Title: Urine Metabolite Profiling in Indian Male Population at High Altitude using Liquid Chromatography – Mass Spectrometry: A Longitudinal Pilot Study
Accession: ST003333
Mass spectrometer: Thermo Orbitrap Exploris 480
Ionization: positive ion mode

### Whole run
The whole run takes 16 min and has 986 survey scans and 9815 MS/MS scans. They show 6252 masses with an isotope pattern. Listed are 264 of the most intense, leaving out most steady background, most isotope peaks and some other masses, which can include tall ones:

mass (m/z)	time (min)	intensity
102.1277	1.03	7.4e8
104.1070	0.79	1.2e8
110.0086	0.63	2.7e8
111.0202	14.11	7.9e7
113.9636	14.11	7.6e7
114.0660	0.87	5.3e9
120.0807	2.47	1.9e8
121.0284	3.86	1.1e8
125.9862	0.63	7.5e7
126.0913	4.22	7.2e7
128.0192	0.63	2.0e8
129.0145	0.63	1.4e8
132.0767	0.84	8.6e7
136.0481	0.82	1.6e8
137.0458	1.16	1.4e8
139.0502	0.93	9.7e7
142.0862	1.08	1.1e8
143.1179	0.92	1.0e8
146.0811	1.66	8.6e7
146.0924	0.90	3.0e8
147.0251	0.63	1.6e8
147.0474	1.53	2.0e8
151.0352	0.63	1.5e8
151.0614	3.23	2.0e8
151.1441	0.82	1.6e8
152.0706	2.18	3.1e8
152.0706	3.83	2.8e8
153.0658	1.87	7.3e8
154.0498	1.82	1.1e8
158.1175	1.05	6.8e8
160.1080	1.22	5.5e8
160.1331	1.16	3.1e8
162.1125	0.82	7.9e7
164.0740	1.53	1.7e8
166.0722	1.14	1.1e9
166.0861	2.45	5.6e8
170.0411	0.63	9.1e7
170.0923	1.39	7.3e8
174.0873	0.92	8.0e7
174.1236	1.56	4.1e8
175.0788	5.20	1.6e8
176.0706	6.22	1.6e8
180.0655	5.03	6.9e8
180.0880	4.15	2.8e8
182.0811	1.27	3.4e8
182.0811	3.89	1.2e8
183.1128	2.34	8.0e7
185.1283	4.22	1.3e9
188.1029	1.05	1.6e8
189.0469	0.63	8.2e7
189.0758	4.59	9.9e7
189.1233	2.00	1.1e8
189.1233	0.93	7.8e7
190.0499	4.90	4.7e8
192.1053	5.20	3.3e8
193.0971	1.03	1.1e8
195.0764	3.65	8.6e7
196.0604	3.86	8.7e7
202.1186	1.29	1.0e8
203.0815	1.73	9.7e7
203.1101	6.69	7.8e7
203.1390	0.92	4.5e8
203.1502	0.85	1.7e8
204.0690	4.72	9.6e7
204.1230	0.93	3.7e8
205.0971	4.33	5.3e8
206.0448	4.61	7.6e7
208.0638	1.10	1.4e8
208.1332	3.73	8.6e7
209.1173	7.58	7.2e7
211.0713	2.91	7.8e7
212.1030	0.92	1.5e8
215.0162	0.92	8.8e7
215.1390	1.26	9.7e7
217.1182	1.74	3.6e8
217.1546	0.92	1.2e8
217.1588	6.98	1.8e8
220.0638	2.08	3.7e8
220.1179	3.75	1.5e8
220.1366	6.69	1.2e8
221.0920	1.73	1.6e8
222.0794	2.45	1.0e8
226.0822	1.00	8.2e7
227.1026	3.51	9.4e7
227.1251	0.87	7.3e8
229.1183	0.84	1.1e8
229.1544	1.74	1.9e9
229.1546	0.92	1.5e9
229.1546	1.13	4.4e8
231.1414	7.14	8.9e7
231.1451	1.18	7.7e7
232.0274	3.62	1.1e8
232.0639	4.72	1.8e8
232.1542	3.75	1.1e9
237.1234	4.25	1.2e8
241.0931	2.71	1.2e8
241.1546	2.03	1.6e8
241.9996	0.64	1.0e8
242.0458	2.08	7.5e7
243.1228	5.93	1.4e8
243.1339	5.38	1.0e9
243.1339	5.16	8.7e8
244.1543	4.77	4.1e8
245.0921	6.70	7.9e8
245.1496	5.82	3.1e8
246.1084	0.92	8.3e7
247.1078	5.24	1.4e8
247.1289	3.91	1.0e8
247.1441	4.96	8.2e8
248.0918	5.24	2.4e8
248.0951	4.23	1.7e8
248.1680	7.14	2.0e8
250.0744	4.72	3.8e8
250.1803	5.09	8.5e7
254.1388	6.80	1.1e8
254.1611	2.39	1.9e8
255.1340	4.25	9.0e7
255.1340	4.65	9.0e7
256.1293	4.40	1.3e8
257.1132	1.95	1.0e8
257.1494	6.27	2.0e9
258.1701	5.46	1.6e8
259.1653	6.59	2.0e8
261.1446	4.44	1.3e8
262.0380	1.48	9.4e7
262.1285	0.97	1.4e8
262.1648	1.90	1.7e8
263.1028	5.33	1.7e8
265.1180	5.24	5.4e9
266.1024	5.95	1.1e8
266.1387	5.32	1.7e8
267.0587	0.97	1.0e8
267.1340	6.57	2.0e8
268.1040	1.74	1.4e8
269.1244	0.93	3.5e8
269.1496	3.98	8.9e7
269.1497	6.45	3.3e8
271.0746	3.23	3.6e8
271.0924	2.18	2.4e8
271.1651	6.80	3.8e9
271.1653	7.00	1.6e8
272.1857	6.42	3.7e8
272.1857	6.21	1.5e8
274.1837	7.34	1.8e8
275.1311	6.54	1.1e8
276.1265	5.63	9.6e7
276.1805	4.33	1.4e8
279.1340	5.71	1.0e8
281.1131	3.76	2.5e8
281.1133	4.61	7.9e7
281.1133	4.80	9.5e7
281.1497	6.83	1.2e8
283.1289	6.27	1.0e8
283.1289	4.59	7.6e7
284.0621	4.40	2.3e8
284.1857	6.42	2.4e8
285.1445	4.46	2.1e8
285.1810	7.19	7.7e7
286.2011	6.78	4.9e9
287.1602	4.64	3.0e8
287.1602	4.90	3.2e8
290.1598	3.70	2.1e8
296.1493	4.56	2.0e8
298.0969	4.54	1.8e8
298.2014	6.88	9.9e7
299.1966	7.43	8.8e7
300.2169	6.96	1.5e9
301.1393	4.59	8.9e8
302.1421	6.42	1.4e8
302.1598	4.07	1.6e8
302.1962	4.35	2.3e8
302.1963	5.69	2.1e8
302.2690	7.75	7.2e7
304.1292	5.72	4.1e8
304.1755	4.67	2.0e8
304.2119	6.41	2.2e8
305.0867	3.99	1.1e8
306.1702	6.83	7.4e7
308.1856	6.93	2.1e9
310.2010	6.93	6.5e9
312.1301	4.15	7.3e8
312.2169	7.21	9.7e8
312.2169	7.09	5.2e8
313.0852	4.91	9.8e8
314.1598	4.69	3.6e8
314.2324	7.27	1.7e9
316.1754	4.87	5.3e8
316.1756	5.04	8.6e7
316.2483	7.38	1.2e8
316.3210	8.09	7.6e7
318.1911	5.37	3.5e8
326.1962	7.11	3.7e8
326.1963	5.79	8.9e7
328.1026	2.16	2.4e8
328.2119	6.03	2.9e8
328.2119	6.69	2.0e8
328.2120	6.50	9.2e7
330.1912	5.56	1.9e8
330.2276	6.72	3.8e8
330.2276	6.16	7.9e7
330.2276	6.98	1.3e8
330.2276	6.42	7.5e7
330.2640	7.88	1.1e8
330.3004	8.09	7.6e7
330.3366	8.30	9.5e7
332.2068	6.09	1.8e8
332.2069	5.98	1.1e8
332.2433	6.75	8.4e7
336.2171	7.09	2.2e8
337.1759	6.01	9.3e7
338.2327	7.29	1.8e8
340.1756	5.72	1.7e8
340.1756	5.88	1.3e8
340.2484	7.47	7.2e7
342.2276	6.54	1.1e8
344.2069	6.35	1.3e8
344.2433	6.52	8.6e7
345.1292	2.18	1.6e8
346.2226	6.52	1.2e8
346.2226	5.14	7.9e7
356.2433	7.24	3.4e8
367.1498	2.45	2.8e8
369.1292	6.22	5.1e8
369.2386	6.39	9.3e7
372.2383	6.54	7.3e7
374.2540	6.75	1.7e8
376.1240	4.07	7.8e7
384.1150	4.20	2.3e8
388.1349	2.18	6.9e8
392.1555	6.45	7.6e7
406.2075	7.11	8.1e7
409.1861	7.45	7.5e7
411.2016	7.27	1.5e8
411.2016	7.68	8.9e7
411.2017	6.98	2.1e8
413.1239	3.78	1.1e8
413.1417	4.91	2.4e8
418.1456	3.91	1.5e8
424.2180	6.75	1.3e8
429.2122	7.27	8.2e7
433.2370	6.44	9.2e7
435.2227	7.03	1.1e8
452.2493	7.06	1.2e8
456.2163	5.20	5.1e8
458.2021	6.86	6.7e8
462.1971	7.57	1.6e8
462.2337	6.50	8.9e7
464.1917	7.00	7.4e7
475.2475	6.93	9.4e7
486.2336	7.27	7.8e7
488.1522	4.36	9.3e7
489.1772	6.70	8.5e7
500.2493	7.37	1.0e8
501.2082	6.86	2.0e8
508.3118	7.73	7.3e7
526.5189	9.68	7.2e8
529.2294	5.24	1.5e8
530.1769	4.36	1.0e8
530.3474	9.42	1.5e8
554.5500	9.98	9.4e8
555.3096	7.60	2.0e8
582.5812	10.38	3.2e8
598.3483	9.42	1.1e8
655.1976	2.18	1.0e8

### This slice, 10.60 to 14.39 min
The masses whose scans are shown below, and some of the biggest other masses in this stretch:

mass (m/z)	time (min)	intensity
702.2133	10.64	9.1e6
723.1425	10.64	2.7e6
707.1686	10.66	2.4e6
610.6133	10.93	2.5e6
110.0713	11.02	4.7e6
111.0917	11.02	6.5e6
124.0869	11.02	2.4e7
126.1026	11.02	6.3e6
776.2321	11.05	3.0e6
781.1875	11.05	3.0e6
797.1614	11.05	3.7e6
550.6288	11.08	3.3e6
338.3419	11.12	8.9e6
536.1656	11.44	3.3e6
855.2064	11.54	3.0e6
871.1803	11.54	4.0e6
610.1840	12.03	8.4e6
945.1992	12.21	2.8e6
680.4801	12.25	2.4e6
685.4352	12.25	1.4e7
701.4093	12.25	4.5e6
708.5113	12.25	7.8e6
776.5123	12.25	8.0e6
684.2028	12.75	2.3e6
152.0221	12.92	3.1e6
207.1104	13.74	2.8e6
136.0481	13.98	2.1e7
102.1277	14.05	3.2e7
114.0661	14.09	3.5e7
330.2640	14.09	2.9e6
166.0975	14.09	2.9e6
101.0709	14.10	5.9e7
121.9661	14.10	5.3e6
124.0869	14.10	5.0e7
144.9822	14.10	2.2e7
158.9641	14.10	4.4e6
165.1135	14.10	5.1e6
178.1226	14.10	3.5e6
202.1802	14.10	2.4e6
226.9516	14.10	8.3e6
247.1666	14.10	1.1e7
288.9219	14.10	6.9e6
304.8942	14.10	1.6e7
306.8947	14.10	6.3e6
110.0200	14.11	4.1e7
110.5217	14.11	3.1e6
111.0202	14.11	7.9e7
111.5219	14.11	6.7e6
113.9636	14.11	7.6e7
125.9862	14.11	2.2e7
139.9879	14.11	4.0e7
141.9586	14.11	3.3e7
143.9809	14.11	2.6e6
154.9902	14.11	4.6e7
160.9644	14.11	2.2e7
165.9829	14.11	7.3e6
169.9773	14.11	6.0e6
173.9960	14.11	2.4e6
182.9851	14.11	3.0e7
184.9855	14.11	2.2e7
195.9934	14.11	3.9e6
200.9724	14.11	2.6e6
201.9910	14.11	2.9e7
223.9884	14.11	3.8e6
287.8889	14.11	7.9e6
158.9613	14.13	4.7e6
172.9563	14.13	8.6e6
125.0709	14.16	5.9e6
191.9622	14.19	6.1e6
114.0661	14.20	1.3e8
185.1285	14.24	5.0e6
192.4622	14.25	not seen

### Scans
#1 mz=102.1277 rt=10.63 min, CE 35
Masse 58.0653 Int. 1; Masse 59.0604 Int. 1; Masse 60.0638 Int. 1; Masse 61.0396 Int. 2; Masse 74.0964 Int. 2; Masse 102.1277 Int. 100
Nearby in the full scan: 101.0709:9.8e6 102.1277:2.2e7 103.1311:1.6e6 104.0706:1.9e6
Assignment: The ion is C6H16N+.

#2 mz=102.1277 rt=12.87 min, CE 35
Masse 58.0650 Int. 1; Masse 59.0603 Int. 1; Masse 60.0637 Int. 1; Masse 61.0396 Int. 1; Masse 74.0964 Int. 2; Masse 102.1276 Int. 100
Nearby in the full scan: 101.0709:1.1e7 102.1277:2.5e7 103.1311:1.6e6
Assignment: Likely formula C6H15N ([M+H]+, ion C6H16N+).

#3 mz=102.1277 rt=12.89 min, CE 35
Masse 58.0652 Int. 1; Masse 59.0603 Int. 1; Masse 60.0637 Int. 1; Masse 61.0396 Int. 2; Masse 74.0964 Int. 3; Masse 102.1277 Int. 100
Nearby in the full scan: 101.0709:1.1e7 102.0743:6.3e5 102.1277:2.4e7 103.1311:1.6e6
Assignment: Likely formula C6H15N ([M+H]+, ion C6H16N+).

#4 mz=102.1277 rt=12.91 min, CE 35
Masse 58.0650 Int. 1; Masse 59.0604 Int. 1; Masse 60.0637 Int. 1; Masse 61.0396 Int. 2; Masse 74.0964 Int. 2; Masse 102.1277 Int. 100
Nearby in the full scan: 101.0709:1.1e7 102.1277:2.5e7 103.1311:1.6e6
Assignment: Likely Triethylamine, CCN(CC)CC (C6H15N, [M+H]+).

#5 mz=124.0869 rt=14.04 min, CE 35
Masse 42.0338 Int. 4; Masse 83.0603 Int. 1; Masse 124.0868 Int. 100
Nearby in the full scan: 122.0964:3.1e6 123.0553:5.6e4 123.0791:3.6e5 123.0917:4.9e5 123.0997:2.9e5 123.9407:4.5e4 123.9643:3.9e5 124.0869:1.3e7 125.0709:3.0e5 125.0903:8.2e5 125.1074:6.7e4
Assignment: The ion is C6H10N3+.
Fragment ions: 42.0338 C2H4N+ (C4H6N2 lost) | 83.0603 C4H7N2+ (C2H3N lost) | 124.0868 C6H10N3+ precursor

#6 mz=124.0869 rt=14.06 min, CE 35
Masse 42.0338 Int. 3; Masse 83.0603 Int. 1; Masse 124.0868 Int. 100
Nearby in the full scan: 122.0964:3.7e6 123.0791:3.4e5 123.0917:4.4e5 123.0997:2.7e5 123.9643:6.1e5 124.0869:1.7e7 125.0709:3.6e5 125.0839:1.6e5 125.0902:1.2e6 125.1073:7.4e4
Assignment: The ion is C6H10N3+.
Fragment ions: 42.0338 C2H4N+ (C4H6N2 lost) | 83.0603 C4H7N2+ (C2H3N lost) | 124.0868 C6H10N3+ precursor

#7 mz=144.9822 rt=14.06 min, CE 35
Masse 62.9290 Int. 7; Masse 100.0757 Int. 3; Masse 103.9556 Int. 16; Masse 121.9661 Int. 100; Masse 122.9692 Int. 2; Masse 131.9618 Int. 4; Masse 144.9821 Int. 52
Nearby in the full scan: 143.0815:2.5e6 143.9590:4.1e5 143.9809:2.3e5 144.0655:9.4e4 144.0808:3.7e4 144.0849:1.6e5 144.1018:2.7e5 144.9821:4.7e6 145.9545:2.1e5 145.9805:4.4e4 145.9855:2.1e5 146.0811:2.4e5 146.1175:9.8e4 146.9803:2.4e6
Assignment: Reads as inorganic or metal-containing ion.

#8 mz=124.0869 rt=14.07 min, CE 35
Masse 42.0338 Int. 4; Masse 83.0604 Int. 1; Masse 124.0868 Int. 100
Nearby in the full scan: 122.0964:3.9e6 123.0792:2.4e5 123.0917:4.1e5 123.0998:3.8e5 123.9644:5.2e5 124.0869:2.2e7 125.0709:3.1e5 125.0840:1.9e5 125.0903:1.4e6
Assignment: The ion is C6H10N3+.
Fragment ions: 42.0338 C2H4N+ (C4H6N2 lost) | 83.0604 C4H7N2+ (C2H3N lost) | 124.0868 C6H10N3+ precursor

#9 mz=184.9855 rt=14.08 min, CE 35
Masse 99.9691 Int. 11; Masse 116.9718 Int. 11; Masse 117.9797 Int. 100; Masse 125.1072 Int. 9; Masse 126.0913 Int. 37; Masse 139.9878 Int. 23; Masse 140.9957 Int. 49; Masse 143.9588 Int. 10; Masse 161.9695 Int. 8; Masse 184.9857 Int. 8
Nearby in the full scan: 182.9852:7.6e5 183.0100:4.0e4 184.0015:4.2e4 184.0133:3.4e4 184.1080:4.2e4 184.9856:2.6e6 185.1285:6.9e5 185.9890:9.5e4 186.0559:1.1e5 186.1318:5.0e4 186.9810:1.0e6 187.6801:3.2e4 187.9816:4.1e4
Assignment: Reads as inorganic or metal-containing ion.

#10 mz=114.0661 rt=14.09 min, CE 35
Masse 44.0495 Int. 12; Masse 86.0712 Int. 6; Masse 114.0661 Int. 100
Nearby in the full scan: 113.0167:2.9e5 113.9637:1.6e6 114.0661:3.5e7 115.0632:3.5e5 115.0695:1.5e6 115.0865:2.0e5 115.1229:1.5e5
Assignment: Likely Creatinine, CN1CC(=O)NC1=N (C4H7N3O, [M+H]+).
Fragment ions: 44.0495 C2H6N+ (C2H2N2O lost) | 86.0712 C3H8N3+ (CO lost) | 114.0661 C4H8N3O+ precursor
Chance of each structure for C4H7N3O [M+H]+: Creatinine, CN1CC(=O)NC1=N, p=85% | something else, p=15%

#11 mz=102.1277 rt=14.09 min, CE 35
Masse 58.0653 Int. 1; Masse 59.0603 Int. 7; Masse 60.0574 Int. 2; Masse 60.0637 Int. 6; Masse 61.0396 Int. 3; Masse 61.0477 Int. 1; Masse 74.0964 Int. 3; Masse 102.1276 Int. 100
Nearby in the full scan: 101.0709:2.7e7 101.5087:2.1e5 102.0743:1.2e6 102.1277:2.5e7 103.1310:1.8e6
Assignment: The ion is C6H16N+.

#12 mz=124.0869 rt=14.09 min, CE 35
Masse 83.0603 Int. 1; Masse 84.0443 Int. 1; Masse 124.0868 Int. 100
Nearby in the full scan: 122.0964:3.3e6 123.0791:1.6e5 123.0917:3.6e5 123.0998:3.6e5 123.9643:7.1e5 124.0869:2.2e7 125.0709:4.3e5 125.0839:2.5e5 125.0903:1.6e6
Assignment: The ion is C6H10N3+. This scan alone may not settle the call.

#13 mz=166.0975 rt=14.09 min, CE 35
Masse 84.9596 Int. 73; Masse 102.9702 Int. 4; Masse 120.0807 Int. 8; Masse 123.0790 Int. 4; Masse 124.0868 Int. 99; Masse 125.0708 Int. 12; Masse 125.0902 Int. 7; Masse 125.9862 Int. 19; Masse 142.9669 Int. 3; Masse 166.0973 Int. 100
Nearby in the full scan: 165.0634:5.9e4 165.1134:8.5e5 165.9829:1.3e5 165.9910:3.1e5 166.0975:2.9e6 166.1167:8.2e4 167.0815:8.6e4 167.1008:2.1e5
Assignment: Likely formula C8H11N3O ([M+H]+, ion C8H12N3O+).
Fragment ions: 124.0868 C6H10N3+ (C2H2O lost) | 125.0708 C6H9N2O+ (C2H3N lost) | 166.0973 C8H12N3O+ precursor

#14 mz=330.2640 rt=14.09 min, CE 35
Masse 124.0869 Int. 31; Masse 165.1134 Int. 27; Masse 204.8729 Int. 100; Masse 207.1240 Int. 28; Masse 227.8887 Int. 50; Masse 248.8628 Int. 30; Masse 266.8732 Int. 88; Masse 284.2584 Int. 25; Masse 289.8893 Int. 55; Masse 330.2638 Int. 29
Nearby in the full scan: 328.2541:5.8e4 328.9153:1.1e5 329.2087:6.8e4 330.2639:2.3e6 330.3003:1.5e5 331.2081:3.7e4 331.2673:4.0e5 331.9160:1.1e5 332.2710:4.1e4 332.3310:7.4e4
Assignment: The ion is C18H36NO4+. This scan alone may not settle the call. Much of the strong signal is not assigned to this ion.

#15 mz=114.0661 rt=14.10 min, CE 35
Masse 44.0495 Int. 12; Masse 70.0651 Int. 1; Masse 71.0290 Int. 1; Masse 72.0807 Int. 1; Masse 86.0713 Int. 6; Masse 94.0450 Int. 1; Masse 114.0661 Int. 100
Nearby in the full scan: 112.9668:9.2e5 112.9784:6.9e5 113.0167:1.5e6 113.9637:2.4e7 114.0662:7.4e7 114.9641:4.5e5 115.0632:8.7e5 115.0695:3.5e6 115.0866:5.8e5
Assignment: Tentatively Creatinine, CN1CC(=O)NC1=N or a related isomer (C4H7N3O, [M+H]+). Likely class: Carboxylic acids and derivatives.
Fragment ions: 44.0495 C2H6N+ (C2H2N2O lost) | 86.0713 C3H8N3+ (CO lost) | 114.0661 C4H8N3O+ precursor
Chance of each structure for C4H7N3O [M+H]+: Creatinine, CN1CC(=O)NC1=N, p=42% | something else, p=58%

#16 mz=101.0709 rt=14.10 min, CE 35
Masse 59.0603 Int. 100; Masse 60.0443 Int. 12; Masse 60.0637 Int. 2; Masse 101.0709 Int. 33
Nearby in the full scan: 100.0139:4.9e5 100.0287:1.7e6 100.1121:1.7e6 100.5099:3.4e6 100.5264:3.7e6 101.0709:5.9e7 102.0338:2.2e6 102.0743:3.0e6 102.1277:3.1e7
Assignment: Likely formula C4H8N2O ([M+H]+, ion C4H9N2O+). Likely class: Carboxylic acids and derivatives.
Fragment ions: 59.0603 C2H7N2+ (C2H2O lost) | 60.0443 C2H6NO+ (C2H3N lost) | 101.0709 C4H9N2O+ precursor
Chance of each structure for C4H8N2O [M+H]+: N-(1-aminoethylidene)acetamide, CC(=O)N=C(C)N, p=20% | N-(methyliminomethyl)acetamide, CN=CNC(C)=O, p=5% | something else, p=75%

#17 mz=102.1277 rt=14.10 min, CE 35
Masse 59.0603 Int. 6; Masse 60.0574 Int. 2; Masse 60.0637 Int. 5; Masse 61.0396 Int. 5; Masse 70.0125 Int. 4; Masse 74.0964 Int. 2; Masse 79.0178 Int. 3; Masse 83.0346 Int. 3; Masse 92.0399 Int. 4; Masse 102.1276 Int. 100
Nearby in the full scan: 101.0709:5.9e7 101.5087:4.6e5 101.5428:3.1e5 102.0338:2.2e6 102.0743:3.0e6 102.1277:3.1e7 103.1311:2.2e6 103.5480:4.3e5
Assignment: Tentative composition C6H16N+. This scan alone may not settle the call.

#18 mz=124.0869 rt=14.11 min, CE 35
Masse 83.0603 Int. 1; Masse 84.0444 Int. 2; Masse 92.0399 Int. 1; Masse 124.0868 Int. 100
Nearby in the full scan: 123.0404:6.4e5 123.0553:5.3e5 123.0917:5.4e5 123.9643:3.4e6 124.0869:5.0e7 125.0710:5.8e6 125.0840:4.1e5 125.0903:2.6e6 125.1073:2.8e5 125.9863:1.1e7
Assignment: Tentative composition C6H10N3+.

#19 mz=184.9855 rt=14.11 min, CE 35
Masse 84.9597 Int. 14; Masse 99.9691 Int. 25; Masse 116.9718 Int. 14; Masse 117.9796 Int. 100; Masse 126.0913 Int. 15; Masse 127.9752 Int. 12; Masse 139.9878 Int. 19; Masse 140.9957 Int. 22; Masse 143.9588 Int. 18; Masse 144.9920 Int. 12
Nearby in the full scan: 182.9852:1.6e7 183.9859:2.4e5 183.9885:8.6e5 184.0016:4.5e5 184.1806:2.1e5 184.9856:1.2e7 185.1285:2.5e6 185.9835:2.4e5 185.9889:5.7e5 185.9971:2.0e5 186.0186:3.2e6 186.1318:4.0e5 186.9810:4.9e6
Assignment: Reads as inorganic or metal-containing ion.

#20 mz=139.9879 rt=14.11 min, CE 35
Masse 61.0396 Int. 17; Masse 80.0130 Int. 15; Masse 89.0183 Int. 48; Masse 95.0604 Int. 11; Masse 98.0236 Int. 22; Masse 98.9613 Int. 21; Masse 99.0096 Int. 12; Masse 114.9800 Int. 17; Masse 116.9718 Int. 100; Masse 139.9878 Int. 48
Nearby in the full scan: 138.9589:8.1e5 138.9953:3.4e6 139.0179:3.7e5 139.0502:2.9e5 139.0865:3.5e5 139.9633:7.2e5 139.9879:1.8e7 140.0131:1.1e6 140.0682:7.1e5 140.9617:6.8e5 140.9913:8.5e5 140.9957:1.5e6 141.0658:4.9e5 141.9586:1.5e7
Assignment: Fragments with one fitting formula: 80.0130 C4H2NO+. No formula scored well. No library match.

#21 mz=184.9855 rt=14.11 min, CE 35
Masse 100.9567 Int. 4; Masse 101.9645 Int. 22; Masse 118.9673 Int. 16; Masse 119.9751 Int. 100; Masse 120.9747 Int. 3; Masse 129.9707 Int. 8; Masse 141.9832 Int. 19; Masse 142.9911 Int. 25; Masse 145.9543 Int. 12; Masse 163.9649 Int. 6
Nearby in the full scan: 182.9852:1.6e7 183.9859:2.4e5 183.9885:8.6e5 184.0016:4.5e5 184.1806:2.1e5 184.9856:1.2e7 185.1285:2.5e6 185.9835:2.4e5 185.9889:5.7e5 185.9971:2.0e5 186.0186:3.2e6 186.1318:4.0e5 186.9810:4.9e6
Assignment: Reads as inorganic or metal-containing ion.

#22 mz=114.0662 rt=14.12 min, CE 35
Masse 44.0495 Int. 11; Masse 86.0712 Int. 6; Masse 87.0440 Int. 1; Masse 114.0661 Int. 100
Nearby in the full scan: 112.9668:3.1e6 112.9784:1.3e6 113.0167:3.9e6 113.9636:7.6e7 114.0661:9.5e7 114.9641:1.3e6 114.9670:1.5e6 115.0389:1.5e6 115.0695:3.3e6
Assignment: Likely formula C4H7N3O ([M+H]+, ion C4H8N3O+).
Fragment ions: 44.0495 C2H6N+ (C2H2N2O lost) | 86.0712 C3H8N3+ (CO lost) | 114.0661 C4H8N3O+ precursor
Chance of each structure for C4H7N3O [M+H]+: Creatinine, CN1CC(=O)NC1=N, p=36% | something else, p=64%

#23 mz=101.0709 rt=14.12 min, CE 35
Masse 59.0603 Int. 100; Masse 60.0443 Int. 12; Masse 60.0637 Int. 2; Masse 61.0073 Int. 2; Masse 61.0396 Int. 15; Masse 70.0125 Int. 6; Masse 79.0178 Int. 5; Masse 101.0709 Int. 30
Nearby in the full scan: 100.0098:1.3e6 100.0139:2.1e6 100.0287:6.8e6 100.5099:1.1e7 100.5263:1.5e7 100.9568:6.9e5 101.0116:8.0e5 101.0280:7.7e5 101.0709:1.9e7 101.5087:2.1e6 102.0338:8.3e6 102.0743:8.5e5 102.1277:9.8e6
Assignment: Likely formula C4H8N2O ([M+H]+, ion C4H9N2O+). Likely class: Carboxylic acids and derivatives. The spectrum may be mixed.
Fragment ions: 59.0603 C2H7N2+ (C2H2O lost) | 60.0443 C2H6NO+ (C2H3N lost) | 101.0709 C4H9N2O+ precursor
Chance of each structure for C4H8N2O [M+H]+: N-(1-aminoethylidene)acetamide, CC(=O)N=C(C)N, p=20% | N-(methyliminomethyl)acetamide, CN=CNC(C)=O, p=5% | something else, p=75%

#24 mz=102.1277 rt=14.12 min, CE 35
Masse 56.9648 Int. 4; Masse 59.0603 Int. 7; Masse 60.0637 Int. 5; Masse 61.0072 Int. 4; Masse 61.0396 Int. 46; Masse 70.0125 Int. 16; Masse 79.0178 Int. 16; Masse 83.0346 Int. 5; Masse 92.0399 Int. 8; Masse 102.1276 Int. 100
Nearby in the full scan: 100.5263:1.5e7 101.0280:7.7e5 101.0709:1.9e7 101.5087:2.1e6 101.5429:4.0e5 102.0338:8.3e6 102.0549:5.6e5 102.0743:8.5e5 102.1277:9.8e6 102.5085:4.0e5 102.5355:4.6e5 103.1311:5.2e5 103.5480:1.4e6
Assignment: Tentative composition C6H16N+. The spectrum may be mixed.

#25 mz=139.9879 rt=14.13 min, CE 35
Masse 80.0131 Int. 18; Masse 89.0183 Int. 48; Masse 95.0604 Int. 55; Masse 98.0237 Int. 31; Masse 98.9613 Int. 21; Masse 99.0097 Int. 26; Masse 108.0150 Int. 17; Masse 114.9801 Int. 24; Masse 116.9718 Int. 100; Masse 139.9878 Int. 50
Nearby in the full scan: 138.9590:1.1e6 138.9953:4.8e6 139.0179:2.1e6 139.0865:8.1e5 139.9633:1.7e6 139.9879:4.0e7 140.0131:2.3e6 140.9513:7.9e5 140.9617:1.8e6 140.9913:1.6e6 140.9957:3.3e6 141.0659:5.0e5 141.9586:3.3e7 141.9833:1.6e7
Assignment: Fragments with one fitting formula: 80.0131 C4H2NO+. No formula scored well. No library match.

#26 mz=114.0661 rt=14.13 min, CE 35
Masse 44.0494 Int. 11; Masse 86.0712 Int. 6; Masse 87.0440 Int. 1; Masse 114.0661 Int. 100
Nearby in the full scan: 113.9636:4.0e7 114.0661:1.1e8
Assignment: Likely formula C4H7N3O ([M+H]+, ion C4H8N3O+).
Fragment ions: 44.0494 C2H6N+ (C2H2N2O lost) | 86.0712 C3H8N3+ (CO lost) | 114.0661 C4H8N3O+ precursor
Chance of each structure for C4H7N3O [M+H]+: Creatinine, CN1CC(=O)NC1=N, p=36% | something else, p=64%

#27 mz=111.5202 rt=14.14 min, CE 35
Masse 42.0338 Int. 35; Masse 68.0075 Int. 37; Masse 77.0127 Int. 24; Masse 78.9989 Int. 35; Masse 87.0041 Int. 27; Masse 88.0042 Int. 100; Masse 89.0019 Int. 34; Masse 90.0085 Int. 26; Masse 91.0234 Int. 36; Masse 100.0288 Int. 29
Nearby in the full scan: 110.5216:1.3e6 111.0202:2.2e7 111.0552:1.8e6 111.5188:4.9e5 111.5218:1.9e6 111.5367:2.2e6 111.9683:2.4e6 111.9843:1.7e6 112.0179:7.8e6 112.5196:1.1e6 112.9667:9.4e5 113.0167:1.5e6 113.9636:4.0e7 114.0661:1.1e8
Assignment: No formula scored well. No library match. The spectrum may be mixed.

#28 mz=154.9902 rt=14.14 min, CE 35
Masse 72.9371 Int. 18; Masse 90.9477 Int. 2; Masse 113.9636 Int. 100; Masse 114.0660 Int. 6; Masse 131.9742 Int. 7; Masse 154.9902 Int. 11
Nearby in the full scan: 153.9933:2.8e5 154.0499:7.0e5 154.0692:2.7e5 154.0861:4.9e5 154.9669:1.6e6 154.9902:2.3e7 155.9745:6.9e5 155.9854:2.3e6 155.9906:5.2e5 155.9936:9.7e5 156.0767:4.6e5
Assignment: Reads as inorganic or metal-containing ion.

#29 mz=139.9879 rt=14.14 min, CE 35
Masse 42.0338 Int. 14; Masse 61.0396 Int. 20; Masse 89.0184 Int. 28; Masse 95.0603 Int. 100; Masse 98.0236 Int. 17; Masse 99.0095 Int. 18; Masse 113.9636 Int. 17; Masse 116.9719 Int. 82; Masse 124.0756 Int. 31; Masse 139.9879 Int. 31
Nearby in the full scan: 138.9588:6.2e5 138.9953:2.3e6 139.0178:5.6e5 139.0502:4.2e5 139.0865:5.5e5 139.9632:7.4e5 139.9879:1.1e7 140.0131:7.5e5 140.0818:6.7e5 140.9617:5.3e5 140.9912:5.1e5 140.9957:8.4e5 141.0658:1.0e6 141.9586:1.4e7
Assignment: No formula scored well. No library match.

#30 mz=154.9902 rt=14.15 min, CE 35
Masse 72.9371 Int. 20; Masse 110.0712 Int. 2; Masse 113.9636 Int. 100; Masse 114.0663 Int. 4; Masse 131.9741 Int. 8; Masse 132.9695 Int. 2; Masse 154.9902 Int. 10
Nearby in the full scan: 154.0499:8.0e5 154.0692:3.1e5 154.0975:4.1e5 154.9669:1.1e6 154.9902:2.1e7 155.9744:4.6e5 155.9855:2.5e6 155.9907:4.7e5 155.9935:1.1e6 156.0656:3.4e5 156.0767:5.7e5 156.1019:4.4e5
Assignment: Reads as inorganic or metal-containing ion.

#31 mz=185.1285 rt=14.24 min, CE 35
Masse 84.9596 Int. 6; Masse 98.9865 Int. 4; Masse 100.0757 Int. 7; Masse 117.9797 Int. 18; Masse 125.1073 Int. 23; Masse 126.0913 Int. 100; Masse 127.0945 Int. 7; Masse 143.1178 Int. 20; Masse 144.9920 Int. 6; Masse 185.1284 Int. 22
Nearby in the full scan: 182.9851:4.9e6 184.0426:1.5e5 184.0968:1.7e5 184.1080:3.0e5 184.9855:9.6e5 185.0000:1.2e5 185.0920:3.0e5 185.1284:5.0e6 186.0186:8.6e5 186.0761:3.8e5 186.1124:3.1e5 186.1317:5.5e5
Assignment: Likely formula C9H16N2O2 ([M+H]+, ion C9H17N2O2+).
Fragment ions: 100.0757 C5H10NO+ (C4H7NO lost) | 125.1073 C7H13N2+ (C2H4O2 lost) | 126.0913 C7H12NO+ (C2H5NO lost) | 143.1178 C7H15N2O+ (C2H2O lost) | 185.1284 C9H17N2O2+ precursor
Chance of each structure for C9H16N2O2 [M+H]+: N-[3-(2-oxopyrrolidin-1-yl)propyl]acetamide, CC(=O)NCCCN1CCCC1=O, p=26% | something else, p=74%

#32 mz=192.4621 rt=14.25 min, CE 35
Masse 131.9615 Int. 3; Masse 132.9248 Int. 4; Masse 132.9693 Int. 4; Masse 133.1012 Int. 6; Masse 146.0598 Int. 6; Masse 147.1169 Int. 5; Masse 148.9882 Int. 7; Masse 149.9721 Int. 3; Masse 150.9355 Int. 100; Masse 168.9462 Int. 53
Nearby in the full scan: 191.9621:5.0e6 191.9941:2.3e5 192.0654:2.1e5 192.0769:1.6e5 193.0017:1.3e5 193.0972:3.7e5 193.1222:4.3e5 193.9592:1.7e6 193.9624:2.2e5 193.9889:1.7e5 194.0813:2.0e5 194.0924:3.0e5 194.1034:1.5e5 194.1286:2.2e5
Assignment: No formula scored well. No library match.

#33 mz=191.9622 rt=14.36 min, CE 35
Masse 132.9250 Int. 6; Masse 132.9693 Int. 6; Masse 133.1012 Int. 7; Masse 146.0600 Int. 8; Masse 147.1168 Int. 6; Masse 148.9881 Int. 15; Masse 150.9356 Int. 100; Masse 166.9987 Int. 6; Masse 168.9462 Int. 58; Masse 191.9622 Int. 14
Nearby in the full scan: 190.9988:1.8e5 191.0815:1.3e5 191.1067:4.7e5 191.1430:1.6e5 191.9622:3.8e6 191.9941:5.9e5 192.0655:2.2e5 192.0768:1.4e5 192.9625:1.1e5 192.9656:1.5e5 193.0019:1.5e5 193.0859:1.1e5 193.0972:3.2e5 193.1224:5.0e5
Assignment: No formula scored well. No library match.

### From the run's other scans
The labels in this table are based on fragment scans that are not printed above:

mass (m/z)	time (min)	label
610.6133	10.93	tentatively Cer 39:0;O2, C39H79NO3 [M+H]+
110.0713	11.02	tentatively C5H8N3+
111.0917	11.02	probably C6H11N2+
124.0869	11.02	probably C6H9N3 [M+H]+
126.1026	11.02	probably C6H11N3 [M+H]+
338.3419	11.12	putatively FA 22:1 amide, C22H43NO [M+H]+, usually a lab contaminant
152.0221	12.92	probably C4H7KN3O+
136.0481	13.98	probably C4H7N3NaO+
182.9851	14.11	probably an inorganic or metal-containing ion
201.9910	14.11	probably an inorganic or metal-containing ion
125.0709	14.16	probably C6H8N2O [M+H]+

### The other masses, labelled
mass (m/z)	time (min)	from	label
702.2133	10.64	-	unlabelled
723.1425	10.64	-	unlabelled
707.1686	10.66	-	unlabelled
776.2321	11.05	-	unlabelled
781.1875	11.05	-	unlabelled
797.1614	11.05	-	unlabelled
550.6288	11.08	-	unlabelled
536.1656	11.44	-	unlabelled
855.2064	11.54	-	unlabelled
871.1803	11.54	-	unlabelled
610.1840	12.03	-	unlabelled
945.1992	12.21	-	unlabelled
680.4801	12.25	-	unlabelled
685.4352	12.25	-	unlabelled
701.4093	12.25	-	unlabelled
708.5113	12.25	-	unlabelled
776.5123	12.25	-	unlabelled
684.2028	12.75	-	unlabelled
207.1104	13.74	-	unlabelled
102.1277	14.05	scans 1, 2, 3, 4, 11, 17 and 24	likely Triethylamine, C6H15N [M+H]+, usually a lab contaminant
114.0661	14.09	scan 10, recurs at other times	likely Creatinine, C4H7N3O [M+H]+ (perhaps background, or a peak's tail)
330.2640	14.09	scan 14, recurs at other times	probably C18H36NO4+ (the spectrum may be mixed) (perhaps background, or a peak's tail)
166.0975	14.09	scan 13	probably C8H11N3O [M+H]+
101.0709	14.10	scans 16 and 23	probably C4H8N2O [M+H]+
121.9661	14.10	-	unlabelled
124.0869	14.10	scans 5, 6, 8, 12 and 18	C6H10N3+
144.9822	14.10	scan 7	probably an inorganic or metal-containing ion
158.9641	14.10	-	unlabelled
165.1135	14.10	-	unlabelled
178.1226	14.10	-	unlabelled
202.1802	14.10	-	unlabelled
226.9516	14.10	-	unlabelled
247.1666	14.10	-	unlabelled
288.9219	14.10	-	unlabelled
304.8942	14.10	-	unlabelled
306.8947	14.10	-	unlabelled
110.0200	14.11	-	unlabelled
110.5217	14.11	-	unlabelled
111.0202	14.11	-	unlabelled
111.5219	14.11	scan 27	unlabelled
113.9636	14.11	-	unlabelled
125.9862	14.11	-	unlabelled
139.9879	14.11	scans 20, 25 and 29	unlabelled
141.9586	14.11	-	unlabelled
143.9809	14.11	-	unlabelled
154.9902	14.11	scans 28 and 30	probably an inorganic or metal-containing ion
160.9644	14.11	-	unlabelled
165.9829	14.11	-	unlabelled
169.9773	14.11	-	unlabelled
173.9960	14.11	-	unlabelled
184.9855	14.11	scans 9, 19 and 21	probably an inorganic or metal-containing ion
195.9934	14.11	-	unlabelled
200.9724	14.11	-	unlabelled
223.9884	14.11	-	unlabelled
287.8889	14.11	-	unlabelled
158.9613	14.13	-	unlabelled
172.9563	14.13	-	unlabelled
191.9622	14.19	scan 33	unlabelled
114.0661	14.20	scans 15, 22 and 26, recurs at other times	tentatively Creatinine or an isomer, C4H7N3O [M+H]+ (perhaps background, or a peak's tail)
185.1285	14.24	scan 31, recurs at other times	probably C9H16N2O2 [M+H]+ (perhaps background, or a peak's tail)
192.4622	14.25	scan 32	unlabelled